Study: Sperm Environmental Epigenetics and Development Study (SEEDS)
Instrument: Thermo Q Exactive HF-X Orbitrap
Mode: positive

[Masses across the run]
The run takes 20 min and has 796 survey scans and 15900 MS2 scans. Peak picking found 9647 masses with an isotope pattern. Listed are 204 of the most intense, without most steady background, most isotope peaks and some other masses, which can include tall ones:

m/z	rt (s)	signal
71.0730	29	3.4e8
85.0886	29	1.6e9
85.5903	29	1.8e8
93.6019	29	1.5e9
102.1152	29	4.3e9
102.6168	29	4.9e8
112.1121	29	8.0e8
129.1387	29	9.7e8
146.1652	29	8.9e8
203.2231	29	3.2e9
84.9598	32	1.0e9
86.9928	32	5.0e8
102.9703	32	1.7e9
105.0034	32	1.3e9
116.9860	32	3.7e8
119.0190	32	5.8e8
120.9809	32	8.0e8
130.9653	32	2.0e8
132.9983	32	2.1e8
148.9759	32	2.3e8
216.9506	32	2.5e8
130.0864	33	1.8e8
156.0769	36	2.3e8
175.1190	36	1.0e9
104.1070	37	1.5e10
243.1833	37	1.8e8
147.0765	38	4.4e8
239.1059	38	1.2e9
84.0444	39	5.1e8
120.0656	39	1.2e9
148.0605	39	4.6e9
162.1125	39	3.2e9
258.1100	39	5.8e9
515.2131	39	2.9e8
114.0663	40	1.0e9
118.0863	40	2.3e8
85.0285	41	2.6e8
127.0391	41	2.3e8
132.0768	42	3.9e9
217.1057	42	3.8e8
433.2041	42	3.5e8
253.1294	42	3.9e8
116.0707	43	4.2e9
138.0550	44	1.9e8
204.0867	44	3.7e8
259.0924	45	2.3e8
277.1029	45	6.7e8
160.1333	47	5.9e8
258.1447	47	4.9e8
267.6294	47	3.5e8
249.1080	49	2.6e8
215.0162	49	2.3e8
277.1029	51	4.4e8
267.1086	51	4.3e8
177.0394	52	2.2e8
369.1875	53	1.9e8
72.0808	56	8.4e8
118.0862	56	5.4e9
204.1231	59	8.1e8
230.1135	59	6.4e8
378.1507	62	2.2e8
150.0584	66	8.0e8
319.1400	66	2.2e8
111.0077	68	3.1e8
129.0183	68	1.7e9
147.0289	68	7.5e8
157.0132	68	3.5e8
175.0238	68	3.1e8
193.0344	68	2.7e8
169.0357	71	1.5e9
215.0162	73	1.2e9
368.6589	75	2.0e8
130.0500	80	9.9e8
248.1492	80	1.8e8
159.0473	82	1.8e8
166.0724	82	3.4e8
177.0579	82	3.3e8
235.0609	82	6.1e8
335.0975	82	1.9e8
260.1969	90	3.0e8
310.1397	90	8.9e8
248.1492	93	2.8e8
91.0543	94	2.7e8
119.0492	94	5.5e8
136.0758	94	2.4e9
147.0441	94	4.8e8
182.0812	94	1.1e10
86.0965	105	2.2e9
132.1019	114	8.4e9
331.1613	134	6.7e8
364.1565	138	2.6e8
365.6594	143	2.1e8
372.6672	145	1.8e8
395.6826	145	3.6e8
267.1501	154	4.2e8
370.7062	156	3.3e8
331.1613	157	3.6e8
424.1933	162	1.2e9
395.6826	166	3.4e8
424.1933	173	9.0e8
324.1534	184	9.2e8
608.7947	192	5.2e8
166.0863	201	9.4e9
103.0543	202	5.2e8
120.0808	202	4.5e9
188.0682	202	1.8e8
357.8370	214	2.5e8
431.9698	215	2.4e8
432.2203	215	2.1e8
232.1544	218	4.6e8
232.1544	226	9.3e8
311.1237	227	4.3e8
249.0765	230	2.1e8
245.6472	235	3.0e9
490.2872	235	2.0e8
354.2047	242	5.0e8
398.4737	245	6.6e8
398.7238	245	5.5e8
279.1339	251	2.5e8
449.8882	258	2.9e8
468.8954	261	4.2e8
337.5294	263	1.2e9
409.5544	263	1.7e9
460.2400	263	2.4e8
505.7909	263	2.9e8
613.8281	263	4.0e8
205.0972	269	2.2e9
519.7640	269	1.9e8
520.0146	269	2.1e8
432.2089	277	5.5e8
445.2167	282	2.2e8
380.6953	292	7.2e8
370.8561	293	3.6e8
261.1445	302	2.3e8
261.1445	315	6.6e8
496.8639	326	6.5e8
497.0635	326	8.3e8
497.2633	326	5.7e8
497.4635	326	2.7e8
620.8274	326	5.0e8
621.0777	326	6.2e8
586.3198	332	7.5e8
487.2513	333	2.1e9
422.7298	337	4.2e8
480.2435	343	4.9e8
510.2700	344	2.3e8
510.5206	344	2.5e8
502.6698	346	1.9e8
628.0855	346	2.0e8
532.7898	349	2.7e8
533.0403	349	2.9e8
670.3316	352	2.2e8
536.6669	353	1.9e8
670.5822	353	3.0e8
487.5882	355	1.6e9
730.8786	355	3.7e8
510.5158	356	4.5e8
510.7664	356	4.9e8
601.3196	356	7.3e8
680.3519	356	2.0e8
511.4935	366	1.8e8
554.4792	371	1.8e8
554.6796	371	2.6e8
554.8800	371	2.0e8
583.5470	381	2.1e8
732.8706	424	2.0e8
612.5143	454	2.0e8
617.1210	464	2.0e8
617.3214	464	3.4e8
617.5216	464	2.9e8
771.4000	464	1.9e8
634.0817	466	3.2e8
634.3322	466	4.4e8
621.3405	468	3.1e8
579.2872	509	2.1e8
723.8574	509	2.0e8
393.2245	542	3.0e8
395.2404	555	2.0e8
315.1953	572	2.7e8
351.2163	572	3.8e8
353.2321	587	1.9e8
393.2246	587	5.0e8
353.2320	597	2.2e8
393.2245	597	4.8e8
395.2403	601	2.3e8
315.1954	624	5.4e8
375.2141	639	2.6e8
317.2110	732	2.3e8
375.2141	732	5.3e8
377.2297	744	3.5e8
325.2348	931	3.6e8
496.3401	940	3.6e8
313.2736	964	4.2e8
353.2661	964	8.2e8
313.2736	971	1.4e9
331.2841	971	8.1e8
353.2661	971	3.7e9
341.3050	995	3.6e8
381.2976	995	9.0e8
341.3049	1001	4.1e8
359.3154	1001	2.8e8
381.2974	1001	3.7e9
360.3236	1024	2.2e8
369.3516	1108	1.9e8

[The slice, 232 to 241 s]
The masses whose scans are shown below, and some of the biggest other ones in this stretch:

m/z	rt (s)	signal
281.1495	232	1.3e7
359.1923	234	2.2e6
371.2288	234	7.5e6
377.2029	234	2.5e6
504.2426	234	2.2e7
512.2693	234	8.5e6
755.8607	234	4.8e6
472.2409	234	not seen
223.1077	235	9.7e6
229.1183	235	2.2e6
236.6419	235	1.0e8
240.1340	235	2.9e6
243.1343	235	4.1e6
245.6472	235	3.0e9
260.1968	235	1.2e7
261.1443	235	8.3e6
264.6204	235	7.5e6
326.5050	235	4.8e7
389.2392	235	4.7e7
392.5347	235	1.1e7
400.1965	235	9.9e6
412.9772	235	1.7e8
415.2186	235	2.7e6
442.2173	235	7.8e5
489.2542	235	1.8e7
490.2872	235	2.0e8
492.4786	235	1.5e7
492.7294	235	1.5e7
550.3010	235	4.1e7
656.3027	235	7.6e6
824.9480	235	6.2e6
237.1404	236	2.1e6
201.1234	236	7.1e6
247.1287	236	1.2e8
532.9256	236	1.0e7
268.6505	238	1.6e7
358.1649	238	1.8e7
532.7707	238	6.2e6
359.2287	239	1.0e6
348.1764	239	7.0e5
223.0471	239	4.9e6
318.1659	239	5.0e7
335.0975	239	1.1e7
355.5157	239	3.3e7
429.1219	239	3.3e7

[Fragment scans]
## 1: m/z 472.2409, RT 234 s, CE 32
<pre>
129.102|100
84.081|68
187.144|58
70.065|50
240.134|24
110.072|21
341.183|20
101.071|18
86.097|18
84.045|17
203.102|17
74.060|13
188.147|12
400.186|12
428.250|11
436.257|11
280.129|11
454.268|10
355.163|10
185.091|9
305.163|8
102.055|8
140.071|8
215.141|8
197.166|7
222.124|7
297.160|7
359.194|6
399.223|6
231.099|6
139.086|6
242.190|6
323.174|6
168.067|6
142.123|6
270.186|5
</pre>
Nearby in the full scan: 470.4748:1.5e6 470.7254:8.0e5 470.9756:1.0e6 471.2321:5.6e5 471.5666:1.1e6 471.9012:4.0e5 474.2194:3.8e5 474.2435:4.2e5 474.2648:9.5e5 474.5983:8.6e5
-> C20H34N5O8+; most likely C20H33N5O8 as [M+H]+. No structure assigned. A better scan would help confirm this.
Candidates for C20H35N5O9 [M+H-H2O]+, with the chance of each:
0.12 CC(C)C(NC(=O)C(CC(=O)O)NC(=O)C(CCCCN)NC(=O)C(N)CCC(=O)O)C(=O)O (in silico)
0.88 none of these

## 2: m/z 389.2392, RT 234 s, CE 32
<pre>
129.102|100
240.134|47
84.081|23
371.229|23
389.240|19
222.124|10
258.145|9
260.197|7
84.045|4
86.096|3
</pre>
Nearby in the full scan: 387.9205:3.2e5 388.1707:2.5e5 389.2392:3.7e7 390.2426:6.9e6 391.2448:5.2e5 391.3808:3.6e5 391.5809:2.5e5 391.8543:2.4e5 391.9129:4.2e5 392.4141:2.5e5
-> Tentatively Glu-Lys-Leu, CC(C)CC(NC(=O)C(CCCCN)NC(=O)C(N)CCC(=O)O)C(=O)O or a related isomer (C17H32N4O6, [M+H]+).
Candidates for C17H32N4O6 [M+H]+, with the chance of each:
0.09 Glu-Lys-Leu, CC(C)CC(NC(=O)C(CCCCN)NC(=O)C(N)CCC(=O)O)C(=O)O
0.05 Glu-Lys-Ile, CCC(C)C(NC(=O)C(CCCCN)NC(=O)C(N)CCC(=O)O)C(=O)O
0.86 none of these

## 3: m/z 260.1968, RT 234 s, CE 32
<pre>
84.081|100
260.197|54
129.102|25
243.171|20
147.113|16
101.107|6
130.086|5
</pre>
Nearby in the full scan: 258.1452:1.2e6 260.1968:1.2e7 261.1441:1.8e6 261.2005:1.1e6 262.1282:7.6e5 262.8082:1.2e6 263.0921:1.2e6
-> [M+H]+, C12H25N3O3, CC(C)CC(NC(=O)C(N)CCCCN)C(=O)O, H-Lys-Leu-OH [level 2] Could also be Lysyl-Isoleucine (CCC(C)C(NC(=O)C(N)CCCCN)C(=O)O).

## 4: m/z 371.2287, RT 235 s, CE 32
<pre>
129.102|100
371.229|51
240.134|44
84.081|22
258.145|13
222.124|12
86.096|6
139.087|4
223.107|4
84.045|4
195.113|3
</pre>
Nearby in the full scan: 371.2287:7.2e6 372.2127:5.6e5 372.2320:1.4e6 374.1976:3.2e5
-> Comes out with scan 2, and the two masses fit one molecule, C17H32N4O6, as [M+H]+ there and [M+H-H2O]+ here. That would make the ion C17H31N4O5+.

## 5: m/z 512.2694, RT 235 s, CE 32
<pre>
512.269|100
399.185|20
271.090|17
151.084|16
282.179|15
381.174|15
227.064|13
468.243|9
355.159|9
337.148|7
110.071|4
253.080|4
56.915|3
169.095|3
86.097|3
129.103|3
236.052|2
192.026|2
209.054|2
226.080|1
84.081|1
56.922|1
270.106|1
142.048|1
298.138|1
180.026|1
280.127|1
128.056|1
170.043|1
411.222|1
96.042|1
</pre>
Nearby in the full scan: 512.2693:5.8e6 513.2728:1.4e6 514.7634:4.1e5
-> C21H39N5NaO8+; most likely C21H39N5O8 as [M+Na]+. No structure assigned.

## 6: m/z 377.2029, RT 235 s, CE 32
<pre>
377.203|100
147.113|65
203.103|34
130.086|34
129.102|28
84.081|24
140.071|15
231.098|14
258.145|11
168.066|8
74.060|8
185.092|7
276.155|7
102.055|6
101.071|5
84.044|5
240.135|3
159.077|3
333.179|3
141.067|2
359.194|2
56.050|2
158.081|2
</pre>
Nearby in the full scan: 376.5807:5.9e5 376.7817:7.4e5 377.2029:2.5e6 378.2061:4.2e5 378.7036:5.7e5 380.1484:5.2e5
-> Tentatively TEK, CC(O)C(N)C(=O)NC(CCC(=O)O)C(=O)NC(CCCCN)C(=O)O or a related isomer (C15H28N4O7, [M+H]+).
Candidates for C15H28N4O7 [M+H]+, with the chance of each:
0.31 TEK, CC(O)C(N)C(=O)NC(CCC(=O)O)C(=O)NC(CCCCN)C(=O)O
0.69 none of these

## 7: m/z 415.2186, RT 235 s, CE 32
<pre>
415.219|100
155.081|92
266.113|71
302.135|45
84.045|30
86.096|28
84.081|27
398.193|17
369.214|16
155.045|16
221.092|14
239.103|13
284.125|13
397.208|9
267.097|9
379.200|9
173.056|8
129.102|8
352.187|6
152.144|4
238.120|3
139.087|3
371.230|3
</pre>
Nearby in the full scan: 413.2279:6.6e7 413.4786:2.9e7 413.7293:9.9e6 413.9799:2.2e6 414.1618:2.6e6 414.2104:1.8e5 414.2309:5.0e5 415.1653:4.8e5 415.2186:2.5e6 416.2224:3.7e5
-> The ion is C18H31N4O7+.

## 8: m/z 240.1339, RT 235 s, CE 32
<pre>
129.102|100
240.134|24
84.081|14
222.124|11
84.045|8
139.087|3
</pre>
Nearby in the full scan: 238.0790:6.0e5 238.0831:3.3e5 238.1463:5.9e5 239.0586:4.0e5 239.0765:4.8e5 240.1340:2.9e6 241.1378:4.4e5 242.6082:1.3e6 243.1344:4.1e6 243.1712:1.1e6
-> Elutes with scan 2, which has this ion among its fragments, so it may be a piece broken off in the ion source. Without that clue: The ion is C11H18N3O3+. Class: Carboxylic acids and derivatives.

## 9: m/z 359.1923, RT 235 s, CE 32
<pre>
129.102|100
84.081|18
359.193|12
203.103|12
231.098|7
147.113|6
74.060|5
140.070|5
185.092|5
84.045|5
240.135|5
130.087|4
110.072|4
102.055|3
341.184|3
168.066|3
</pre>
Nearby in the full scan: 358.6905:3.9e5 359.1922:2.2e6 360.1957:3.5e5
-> Comes out with scan 6, and together they fit one molecule, C15H28N4O7, as [M+H]+ there and [M+H-H2O]+ here. So this ion is probably C15H27N4O6+.

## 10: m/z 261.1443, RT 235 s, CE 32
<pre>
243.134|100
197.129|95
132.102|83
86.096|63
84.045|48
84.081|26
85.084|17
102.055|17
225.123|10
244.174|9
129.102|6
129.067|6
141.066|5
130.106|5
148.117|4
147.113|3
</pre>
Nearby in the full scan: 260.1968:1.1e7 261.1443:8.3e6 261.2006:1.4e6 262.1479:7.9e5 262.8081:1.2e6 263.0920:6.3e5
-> C11H21N2O5+; most likely C11H20N2O5 as [M+H]+. No structure assigned. Class: Carboxylic acids and derivatives.
Candidates for C11H20N2O5 [M+H]+, with the chance of each:
0.50 Glu-Leu, CC(C)CC(NC(=O)C(N)CCC(=O)O)C(=O)O
0.04 glutamylisoleucine, CCC(C)C(NC(=O)C(N)CCC(=O)O)C(=O)O
0.46 none of these

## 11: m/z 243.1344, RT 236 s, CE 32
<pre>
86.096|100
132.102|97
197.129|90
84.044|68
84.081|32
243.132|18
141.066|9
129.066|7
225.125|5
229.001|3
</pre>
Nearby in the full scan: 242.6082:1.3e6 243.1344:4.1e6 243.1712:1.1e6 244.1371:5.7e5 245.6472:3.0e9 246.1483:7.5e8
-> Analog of Pyroglutamylvaline (CC(C)C(NC(=O)C1CCC(=O)N1)C(=O)O); mass difference +14.0157, +CH2. Likely C11H18N2O4, observed as [M+H]+. Suggests one more CH2 (methylated form or homolog). The scaffold is a hypothesis.

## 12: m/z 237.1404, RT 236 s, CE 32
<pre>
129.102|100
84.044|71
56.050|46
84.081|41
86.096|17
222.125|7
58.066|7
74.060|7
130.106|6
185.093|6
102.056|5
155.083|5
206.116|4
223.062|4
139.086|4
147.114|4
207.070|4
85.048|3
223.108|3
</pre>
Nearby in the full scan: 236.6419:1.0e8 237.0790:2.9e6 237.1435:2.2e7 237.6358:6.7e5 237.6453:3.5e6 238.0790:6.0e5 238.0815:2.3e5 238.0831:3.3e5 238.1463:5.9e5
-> Fragments with one fitting formula: 86.096 C5H12N+, 84.081 C5H10N+, 58.066 C3H8N+, 56.050 C3H6N+. Commonly read as 86.096 (leucine or isoleucine immonium), 84.081 (lysine or pipecolate immonium), though other structures fit. The spectrum may be mixed.

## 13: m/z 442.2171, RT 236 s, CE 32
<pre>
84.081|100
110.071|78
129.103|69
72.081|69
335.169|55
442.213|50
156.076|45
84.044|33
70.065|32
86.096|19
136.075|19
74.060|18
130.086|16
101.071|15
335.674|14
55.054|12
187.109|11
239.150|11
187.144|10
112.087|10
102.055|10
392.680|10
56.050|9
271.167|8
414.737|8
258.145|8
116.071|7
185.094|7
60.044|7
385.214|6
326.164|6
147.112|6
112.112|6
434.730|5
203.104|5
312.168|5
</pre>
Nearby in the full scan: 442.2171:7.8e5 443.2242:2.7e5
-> Fragments with one fitting formula: 156.076 C6H10N3O2+, 129.103 C6H13N2O+, 110.071 C5H8N3+, 84.081 C5H10N+, 72.081 C4H10N+. Commonly read as 110.071 (histidine immonium), 84.081 (lysine or pipecolate immonium), though other structures fit.

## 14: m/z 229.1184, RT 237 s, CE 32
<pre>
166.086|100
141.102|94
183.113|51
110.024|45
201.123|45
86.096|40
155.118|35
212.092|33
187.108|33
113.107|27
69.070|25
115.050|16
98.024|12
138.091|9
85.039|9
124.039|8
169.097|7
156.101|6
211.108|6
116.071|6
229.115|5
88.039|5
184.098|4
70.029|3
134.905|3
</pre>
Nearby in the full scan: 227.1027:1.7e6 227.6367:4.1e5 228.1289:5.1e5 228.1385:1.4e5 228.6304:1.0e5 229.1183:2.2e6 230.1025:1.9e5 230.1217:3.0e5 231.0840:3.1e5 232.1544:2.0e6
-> The ion is C10H17N2O4+. Class: Carboxylic acids and derivatives.

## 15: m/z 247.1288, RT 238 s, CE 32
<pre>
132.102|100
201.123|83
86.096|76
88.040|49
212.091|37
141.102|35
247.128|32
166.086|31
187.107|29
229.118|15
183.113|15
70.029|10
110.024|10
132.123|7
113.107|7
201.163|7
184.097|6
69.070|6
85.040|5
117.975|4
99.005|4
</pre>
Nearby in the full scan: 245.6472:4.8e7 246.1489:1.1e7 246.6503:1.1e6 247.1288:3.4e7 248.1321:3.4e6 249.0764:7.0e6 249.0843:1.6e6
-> [M+H]+ of C10H18N2O5. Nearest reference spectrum aspartylleucine, CC(C)CC(NC(=O)C(N)CC(=O)O)C(=O)O; the fit is partial, so an isomer is as likely.

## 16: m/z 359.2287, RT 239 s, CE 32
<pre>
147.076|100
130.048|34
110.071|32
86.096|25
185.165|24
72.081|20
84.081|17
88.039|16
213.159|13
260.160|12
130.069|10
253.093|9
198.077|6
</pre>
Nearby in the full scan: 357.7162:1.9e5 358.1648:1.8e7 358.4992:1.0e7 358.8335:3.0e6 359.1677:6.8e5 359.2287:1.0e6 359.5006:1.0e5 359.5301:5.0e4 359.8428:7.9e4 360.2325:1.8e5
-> C16H31N4O5+; most likely C16H30N4O5 as [M+H]+. No structure assigned. The spectrum may be mixed.
Candidates for C16H30N4O5 [M+H]+, with the chance of each:
0.21 Val-Leu-Gln, CC(C)CC(NC(=O)C(N)C(C)C)C(=O)NC(CCC(N)=O)C(=O)O
0.12 Val-Ile-Gln, CCC(C)C(NC(=O)C(N)C(C)C)C(=O)NC(CCC(N)=O)C(=O)O
0.67 none of these

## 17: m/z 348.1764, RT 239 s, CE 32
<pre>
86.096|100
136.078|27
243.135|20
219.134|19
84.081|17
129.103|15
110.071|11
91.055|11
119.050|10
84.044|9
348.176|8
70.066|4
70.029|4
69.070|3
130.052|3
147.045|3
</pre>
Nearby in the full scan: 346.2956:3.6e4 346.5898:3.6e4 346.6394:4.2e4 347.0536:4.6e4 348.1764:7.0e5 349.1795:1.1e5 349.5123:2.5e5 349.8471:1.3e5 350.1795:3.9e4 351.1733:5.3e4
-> C14H26N3O7+; most likely C14H25N3O7 as [M+H]+. No structure assigned.
Candidates for C14H25N3O7 [M+H]+, with the chance of each:
0.08 CC(C)CC(NC(=O)CCC(N)C(=O)O)C(=O)NC(CO)C(=O)O
0.04 Ile-Glu-Ser, CCC(C)C(N)C(=O)NC(CCC(=O)O)C(=O)NC(CO)C(=O)O
0.04 CCC(C)C(NC(=O)CCC(N)C(=O)O)C(=O)NC(CO)C(=O)O (in silico)
0.84 none of these

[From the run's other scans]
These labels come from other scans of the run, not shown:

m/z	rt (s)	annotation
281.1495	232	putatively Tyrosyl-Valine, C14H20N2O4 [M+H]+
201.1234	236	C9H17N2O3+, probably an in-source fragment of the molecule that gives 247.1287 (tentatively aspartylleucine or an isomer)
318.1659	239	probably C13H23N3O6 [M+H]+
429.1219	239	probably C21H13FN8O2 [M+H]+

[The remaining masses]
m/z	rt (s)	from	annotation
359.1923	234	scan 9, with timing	probably [M+H-H2O]+ of the molecule that gives 377.2029 (tentatively TEK or an isomer)
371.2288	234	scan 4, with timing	probably [M+H-H2O]+ of the molecule that gives 389.2392 (tentatively Glu-Lys-Leu or an isomer)
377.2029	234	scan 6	tentatively TEK or an isomer, C15H28N4O7 [M+H]+
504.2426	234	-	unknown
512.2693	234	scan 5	probably C21H39N5O8 [M+Na]+
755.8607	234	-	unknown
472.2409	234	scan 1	probably C20H33N5O8 [M+H]+ (not in the survey scan, so doubtful)
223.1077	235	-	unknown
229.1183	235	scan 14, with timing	probably [M+H-H2O]+ of the molecule that gives 247.1287 (tentatively aspartylleucine or an isomer)
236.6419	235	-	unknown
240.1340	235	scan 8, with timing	C11H18N3O3+, probably an in-source fragment of the molecule that gives 389.2392 (tentatively Glu-Lys-Leu or an isomer)
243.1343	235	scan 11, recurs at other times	probably C11H18N2O4 [M+H]+ (perhaps background, or a peak's tail)
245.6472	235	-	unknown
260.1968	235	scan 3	putatively H-Lys-Leu-OH or an isomer, C12H25N3O3 [M+H]+
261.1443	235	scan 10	probably C11H20N2O5 [M+H]+
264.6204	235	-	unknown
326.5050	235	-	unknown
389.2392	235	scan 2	tentatively Glu-Lys-Leu or an isomer, C17H32N4O6 [M+H]+
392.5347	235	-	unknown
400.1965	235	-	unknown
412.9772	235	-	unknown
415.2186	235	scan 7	C18H31N4O7+
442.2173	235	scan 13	unknown
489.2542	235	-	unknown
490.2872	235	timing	probably [M+H]+ of the molecule that gives 512.2693 (C21H39N5O8)
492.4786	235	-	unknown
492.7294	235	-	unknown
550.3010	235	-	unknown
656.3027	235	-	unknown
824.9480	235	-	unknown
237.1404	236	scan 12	unknown
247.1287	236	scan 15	tentatively aspartylleucine or an isomer, C10H18N2O5 [M+H]+
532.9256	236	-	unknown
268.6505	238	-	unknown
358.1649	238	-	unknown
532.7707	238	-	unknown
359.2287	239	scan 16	probably C16H30N4O5 [M+H]+ (the spectrum may be mixed)
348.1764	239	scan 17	probably C14H25N3O7 [M+H]+
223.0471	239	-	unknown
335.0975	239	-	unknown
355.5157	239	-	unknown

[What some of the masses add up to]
- At 234 s, 2 masses probably come from one molecule, tentatively TEK or an isomer (C15H28N4O7): 377.2029 [M+H]+ and 359.1923 [M+H-H2O]+.
- At 234 s, 2 masses probably come from one molecule, C21H39N5O8: 512.2693 [M+Na]+ and 490.2872 [M+H]+.
- At 235 s, 3 masses probably come from one molecule, tentatively Glu-Lys-Leu or an isomer (C17H32N4O6): 389.2392 [M+H]+, 371.2288 [M+H-H2O]+ and 240.1340 fragment.
- At 236 s, 3 masses probably come from one molecule, tentatively aspartylleucine or an isomer (C10H18N2O5): 247.1287 [M+H]+, 229.1183 [M+H-H2O]+ and 201.1234 fragment.